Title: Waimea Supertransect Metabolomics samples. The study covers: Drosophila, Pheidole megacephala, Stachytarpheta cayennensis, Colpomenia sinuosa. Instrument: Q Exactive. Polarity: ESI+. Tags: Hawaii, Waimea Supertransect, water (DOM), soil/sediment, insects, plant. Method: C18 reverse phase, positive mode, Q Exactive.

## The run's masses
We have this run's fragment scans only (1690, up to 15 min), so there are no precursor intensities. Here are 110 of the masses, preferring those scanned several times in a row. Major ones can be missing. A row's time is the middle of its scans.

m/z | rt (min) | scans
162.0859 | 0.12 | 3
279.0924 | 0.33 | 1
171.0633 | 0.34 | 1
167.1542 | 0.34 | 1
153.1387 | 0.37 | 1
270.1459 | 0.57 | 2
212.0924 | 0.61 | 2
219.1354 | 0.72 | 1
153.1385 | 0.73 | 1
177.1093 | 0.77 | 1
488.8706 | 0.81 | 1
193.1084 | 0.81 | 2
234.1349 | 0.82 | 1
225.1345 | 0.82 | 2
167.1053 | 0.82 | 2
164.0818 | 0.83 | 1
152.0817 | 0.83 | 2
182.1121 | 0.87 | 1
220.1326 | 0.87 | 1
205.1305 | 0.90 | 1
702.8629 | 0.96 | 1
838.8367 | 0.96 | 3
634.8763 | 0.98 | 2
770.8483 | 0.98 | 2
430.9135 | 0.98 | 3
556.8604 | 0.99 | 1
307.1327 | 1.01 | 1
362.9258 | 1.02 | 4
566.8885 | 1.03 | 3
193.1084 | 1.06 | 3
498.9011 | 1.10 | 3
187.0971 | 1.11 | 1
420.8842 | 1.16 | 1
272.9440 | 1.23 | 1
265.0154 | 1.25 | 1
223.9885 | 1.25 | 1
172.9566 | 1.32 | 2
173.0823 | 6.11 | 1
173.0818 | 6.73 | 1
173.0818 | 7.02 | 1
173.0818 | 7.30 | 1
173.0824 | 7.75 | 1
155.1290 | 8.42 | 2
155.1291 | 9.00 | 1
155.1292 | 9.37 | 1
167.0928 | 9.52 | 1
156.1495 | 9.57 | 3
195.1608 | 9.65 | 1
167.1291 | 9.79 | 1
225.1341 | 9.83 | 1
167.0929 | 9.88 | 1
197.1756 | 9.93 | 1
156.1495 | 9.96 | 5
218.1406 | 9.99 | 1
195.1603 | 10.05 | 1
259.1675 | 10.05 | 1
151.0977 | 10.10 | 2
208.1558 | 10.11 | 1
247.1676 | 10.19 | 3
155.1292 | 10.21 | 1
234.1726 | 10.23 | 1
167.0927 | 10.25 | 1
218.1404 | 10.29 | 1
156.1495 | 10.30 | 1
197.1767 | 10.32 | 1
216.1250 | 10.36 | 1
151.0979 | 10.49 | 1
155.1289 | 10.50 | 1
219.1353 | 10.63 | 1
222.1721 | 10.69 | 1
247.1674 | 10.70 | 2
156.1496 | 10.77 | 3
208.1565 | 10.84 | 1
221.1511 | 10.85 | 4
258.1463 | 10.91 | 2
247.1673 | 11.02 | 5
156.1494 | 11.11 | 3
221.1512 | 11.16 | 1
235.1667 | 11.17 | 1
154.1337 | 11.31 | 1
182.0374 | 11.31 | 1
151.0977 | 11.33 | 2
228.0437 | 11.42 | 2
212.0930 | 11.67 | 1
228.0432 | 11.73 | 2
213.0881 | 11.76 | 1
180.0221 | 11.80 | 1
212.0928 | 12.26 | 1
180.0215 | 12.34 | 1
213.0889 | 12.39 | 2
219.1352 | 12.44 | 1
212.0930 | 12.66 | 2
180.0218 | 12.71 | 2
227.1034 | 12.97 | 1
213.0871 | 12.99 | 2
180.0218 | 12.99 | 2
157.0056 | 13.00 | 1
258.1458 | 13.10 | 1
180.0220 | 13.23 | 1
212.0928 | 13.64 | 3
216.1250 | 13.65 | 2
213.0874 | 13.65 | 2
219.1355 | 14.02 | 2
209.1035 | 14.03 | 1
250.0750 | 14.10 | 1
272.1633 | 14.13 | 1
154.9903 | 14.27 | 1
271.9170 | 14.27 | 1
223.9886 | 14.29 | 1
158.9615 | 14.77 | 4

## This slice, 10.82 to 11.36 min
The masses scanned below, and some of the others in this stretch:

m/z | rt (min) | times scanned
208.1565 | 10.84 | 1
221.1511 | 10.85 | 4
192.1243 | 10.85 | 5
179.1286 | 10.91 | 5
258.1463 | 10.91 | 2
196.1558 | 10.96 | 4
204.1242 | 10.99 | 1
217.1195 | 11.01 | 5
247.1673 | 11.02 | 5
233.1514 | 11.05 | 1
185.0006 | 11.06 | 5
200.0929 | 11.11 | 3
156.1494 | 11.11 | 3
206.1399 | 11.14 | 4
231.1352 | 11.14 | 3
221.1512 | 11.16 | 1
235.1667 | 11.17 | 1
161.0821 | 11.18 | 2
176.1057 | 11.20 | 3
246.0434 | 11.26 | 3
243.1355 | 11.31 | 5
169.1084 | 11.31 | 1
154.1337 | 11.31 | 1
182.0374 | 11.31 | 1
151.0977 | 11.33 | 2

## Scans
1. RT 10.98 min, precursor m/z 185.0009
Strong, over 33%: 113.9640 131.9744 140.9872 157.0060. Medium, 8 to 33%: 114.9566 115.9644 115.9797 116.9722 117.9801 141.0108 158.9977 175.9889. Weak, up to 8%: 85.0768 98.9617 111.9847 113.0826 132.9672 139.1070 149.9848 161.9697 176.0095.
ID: Likely inorganic or metal-containing ion. Estimated probability 0.80.

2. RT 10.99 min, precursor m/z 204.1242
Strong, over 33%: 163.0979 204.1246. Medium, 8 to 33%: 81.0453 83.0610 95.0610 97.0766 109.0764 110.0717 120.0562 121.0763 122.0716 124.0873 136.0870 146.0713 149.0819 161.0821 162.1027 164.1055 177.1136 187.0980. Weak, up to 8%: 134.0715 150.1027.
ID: Neutral losses: NH3 to 187.0980, HCN to 177.1136. Fragments with one fitting formula: 163.0979 C8H11N4+, 162.1027 C9H12N3+, 150.1027 C8H12N3+, 146.0713 C8H8N3+, 121.0763 C7H9N2+, 110.0717 C5H8N3+, 109.0764 C6H9N2+, 97.0766 C5H9N2+, 95.0610 C5H7N2+, 83.0610 C4H7N2+, 81.0453 C4H5N2+. Formula: undetermined. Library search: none.

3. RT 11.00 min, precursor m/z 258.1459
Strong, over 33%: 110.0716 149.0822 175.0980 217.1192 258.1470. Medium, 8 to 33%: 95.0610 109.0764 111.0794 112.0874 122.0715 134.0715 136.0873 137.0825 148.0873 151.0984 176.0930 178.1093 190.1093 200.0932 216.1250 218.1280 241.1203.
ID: Neutral losses: C6H10O4 to 112.0874. Fragments with one fitting formula: 151.0984 C7H11N4+, 149.0822 C7H9N4+, 112.0874 C5H10N3+, 110.0716 C5H8N3+, 109.0764 C6H9N2+, 95.0610 C5H7N2+. Formula: undetermined. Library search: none.

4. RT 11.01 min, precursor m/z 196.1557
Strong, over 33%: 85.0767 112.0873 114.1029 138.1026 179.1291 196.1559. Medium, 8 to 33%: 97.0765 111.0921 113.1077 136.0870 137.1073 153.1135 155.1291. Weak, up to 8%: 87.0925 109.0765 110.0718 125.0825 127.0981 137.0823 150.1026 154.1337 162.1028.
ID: Ion formula probably C9H18N5+. Estimated probability 0.73.
Peaks:
  85.0767: C4H9N2+
  87.0925: C4H11N2+
  97.0765: C5H9N2+
  109.0765: C6H9N2+
  110.0718: C5H8N3+
  111.0921: C6H11N2+
  112.0873: C5H10N3+
  113.1077: C6H13N2+
  114.1029: C5H12N3+
  125.0825: C5H9N4+
  127.0981: C5H11N4+
  137.1073: C8H13N2+
  138.1026: C7H12N3+
  150.1026: C8H12N3+
  153.1135: C7H13N4+
  154.1337: C8H16N3+
  155.1291: C7H15N4+
  179.1291: C9H15N4+
  196.1559: C9H18N5+ precursor

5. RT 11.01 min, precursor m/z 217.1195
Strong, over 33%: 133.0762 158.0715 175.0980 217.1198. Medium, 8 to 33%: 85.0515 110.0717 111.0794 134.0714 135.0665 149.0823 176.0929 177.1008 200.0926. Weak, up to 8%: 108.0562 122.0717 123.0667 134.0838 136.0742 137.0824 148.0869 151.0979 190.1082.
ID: Neutral losses: NH3 to 200.0926. Fragments with one fitting formula: 158.0715 C9H8N3+, 149.0823 C7H9N4+, 148.0869 C8H10N3+, 135.0665 C6H7N4+, 123.0667 C5H7N4+, 110.0717 C5H8N3+, 108.0562 C5H6N3+. Formula: undetermined. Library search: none.

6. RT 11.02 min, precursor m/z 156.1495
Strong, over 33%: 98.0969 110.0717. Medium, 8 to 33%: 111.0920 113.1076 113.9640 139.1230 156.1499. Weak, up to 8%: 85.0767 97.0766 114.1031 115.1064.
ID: Ion C8H18N3+, likely [M+H]+ of C8H17N3; structure open.

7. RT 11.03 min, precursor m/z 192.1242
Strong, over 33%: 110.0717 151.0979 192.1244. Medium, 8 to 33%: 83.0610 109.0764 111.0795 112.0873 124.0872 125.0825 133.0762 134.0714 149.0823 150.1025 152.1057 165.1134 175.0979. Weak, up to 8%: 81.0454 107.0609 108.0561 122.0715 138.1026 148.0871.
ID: Neutral losses: NH3 to 175.0979, HCN to 165.1134. Fragments with one fitting formula: 151.0979 C7H11N4+, 149.0823 C7H9N4+, 148.0871 C8H10N3+, 138.1026 C7H12N3+, 133.0762 C8H9N2+, 125.0825 C5H9N4+, 112.0873 C5H10N3+, 110.0717 C5H8N3+, 109.0764 C6H9N2+, 108.0561 C5H6N3+, 107.0609 C6H7N2+, 83.0610 C4H7N2+, 81.0454 C4H5N2+. Formula: undetermined. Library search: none.

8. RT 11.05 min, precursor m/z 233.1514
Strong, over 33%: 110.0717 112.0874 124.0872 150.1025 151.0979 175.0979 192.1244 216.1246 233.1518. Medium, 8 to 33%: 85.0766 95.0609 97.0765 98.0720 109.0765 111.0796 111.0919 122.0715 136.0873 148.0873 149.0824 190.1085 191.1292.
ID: Neutral losses: NH3 to 216.1246. Fragments with one fitting formula: 151.0979 C7H11N4+, 150.1025 C8H12N3+, 149.0824 C7H9N4+, 148.0873 C8H10N3+, 112.0874 C5H10N3+, 111.0919 C6H11N2+, 110.0717 C5H8N3+, 98.0720 C4H8N3+, 97.0765 C5H9N2+, 85.0766 C4H9N2+. Formula: undetermined. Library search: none.

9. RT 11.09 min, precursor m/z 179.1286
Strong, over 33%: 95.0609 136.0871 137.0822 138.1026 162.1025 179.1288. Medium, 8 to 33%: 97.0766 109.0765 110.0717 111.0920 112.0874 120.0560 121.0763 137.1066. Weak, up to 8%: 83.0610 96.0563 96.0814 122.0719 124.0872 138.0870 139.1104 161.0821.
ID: Neutral losses: NH3 to 162.1025. Fragments with one fitting formula: 138.1026 C7H12N3+, 121.0763 C7H9N2+, 112.0874 C5H10N3+, 111.0920 C6H11N2+, 110.0717 C5H8N3+, 109.0765 C6H9N2+, 97.0766 C5H9N2+, 96.0814 C6H10N+, 96.0563 C4H6N3+, 95.0609 C5H7N2+, 83.0610 C4H7N2+. Formula: undetermined. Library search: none.

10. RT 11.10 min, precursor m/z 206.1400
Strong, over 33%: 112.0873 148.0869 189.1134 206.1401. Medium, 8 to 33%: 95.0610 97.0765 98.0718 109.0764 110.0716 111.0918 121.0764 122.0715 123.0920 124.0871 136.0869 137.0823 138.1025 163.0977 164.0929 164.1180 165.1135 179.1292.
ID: Neutral losses: NH3 to 189.1134, HCN to 179.1292, C3H6 to 164.0929. Fragments with one fitting formula: 165.1135 C8H13N4+, 148.0869 C8H10N3+, 123.0920 C7H11N2+, 121.0764 C7H9N2+, 112.0873 C5H10N3+, 111.0918 C6H11N2+, 110.0716 C5H8N3+, 109.0764 C6H9N2+, 98.0718 C4H8N3+, 97.0765 C5H9N2+, 95.0610 C5H7N2+. Formula: undetermined. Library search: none.

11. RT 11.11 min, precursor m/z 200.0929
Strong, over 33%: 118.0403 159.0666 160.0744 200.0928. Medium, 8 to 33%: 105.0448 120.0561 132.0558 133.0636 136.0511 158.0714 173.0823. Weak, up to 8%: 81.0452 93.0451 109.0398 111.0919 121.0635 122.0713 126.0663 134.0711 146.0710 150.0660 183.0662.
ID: Neutral losses: HCN to 173.0823. Fragments with one fitting formula: 173.0823 C9H9N4+, 159.0666 C8H7N4+, 158.0714 C9H8N3+, 132.0558 C7H6N3+, 118.0403 C6H4N3+, 105.0448 C6H5N2+, 93.0451 C5H5N2+, 81.0452 C4H5N2+. Formula: undetermined. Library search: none.

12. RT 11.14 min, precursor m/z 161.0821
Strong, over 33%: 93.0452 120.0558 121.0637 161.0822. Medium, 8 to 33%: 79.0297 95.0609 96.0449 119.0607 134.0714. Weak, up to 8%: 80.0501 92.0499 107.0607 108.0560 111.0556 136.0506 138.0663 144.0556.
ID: Fragments with one fitting formula: 144.0556 C8H6N3+, 119.0607 C7H7N2+, 108.0560 C5H6N3+, 107.0607 C6H7N2+, 96.0449 C5H6NO+, 95.0609 C5H7N2+, 93.0452 C5H5N2+, 92.0499 C6H6N+, 79.0297 C4H3N2+. Formula: undetermined. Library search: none.

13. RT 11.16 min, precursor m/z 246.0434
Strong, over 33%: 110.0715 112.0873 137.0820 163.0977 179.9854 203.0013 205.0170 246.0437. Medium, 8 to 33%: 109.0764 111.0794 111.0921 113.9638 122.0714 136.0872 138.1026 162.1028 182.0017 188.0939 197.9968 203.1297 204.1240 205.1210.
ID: Formula: undetermined. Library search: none.

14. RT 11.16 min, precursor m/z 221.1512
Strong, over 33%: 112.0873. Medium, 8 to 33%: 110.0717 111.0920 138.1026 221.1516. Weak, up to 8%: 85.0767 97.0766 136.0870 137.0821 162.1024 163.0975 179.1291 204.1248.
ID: Ion C10H17N6+, likely [M+H]+ of C10H16N6; structure open. Estimated probability 0.84.
Peaks:
  85.0767: C4H9N2+
  97.0766: C5H9N2+
  110.0717: C5H8N3+
  111.0920: C6H11N2+
  112.0873: C5H10N3+
  138.1026: C7H12N3+
  162.1024: C9H12N3+
  163.0975: C8H11N4+
  179.1291: C9H15N4+
  204.1248: C10H14N5+
  221.1516: C10H17N6+ precursor

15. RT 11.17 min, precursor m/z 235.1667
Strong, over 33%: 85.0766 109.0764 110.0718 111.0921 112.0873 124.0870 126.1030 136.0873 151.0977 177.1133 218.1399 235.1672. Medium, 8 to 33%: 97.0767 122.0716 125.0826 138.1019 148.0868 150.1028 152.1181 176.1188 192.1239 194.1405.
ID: Neutral losses: NH3 to 218.1399. Fragments with one fitting formula: 150.1028 C8H12N3+, 126.1030 C6H12N3+, 125.0826 C5H9N4+, 112.0873 C5H10N3+, 110.0718 C5H8N3+, 85.0766 C4H9N2+. Formula: undetermined. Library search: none.

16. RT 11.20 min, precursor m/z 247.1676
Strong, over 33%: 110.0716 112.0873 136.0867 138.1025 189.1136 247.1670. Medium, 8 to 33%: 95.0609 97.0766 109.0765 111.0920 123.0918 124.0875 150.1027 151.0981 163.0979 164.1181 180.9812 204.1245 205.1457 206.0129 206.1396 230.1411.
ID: Ion formula probably C12H19N6+. A better scan would help confirm this. Estimated probability 0.79.
Peaks:
  95.0609: C5H7N2+
  97.0766: C5H9N2+
  109.0765: C6H9N2+
  110.0716: C5H8N3+
  111.0920: C6H11N2+
  112.0873: C5H10N3+
  123.0918: C7H11N2+
  138.1025: C7H12N3+
  150.1027: C8H12N3+
  151.0981: C7H11N4+
  163.0979: C8H11N4+
  164.1181: C9H14N3+
  189.1136: C10H13N4+
  204.1245: C10H14N5+
  205.1457: C11H17N4+
  230.1411: C12H16N5+
  247.1670: C12H19N6+ precursor

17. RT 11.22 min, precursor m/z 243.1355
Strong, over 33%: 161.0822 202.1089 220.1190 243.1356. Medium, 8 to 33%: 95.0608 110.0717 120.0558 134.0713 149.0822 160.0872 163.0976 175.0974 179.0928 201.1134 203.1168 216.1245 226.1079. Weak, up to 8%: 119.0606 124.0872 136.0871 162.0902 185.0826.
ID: Neutral losses: HCN to 216.1245. Fragments with one fitting formula: 161.0822 C8H9N4+, 160.0872 C9H10N3+, 149.0822 C7H9N4+, 110.0717 C5H8N3+, 95.0608 C5H7N2+. Formula: undetermined. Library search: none.

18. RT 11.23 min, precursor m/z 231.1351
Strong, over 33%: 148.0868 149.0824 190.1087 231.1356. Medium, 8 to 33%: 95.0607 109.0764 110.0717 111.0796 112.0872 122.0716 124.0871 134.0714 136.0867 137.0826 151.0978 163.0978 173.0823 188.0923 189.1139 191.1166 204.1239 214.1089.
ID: Neutral losses: NH3 to 214.1089, HCN to 204.1239. Fragments with one fitting formula: 173.0823 C9H9N4+, 151.0978 C7H11N4+, 149.0824 C7H9N4+, 112.0872 C5H10N3+, 110.0717 C5H8N3+, 109.0764 C6H9N2+, 95.0607 C5H7N2+. Formula: undetermined. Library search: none.

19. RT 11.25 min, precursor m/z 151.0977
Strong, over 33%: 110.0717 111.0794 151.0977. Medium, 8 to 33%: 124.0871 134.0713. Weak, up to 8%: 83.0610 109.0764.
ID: Fragments with one fitting formula: 110.0717 C5H8N3+, 109.0764 C6H9N2+, 83.0610 C4H7N2+. Formula: undetermined. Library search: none.

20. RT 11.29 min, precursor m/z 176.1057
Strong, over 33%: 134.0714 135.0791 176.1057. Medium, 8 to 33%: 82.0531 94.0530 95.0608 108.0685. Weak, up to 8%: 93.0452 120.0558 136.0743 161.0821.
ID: Formula: undetermined. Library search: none.

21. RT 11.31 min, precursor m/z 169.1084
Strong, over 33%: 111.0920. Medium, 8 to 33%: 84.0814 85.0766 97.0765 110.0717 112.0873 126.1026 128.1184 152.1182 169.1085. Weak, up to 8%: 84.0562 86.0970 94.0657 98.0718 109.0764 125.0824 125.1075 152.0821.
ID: Neutral losses: HNCO to 126.1026. Fragments with one fitting formula: 126.1026 C6H12N3+, 125.1075 C7H13N2+, 112.0873 C5H10N3+, 111.0920 C6H11N2+, 110.0717 C5H8N3+, 109.0764 C6H9N2+, 97.0765 C5H9N2+, 86.0970 C5H12N+, 85.0766 C4H9N2+, 84.0814 C5H10N+, 84.0562 C3H6N3+. Formula: undetermined. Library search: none.

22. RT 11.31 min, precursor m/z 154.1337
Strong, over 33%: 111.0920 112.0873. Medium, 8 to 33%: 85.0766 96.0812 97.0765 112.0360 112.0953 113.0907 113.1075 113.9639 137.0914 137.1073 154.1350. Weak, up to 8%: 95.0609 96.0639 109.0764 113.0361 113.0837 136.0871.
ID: Ion C8H16N3+, likely [M+H]+ of C8H15N3; structure open. Estimated probability 0.83.
Peaks:
  85.0766: C4H9N2+
  95.0609: C5H7N2+
  96.0812: C6H10N+
  97.0765: C5H9N2+
  109.0764: C6H9N2+
  111.0920: C6H11N2+
  112.0873: C5H10N3+
  113.1075: C6H13N2+
  137.1073: C8H13N2+
  154.1350: C8H16N3+ precursor

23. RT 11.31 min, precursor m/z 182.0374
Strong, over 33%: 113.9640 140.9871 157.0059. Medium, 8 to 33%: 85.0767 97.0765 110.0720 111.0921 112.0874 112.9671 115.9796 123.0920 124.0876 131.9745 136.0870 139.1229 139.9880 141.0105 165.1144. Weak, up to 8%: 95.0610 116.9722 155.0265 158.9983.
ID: Likely iron adduct ion: FeC6H15ONa+. Estimated probability 0.90.

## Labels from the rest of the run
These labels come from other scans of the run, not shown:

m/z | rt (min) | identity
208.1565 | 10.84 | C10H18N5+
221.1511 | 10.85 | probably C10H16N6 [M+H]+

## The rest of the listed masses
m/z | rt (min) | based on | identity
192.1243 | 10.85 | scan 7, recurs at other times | unlabelled (perhaps background, or a peak's tail)
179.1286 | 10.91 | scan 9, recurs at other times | unlabelled (perhaps background, or a peak's tail)
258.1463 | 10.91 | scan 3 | unlabelled
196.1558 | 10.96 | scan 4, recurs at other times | tentatively C9H18N5+ (perhaps background, or a peak's tail)
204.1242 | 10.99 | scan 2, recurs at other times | unlabelled (perhaps background, or a peak's tail)
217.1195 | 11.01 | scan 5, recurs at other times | unlabelled (perhaps background, or a peak's tail)
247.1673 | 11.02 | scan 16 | tentatively C12H19N6+
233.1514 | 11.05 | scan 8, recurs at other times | unlabelled (perhaps background, or a peak's tail)
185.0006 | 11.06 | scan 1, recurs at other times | probably an inorganic or metal-containing ion (perhaps background, or a peak's tail)
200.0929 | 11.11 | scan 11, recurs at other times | unlabelled (perhaps background, or a peak's tail)
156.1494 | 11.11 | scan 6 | probably C8H17N3 [M+H]+
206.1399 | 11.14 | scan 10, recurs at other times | unlabelled (perhaps background, or a peak's tail)
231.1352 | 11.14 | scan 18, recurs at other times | unlabelled (perhaps background, or a peak's tail)
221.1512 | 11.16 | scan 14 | probably C10H16N6 [M+H]+
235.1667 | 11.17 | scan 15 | unlabelled
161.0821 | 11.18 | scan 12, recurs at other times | unlabelled (perhaps background, or a peak's tail)
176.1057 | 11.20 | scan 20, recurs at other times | unlabelled (perhaps background, or a peak's tail)
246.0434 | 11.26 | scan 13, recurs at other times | unlabelled (perhaps background, or a peak's tail)
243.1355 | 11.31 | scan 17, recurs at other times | unlabelled (perhaps background, or a peak's tail)
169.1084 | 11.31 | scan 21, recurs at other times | unlabelled (perhaps background, or a peak's tail)
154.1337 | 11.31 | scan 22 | probably C8H15N3 [M+H]+
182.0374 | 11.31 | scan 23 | probably an iron adduct ion
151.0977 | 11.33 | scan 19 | unlabelled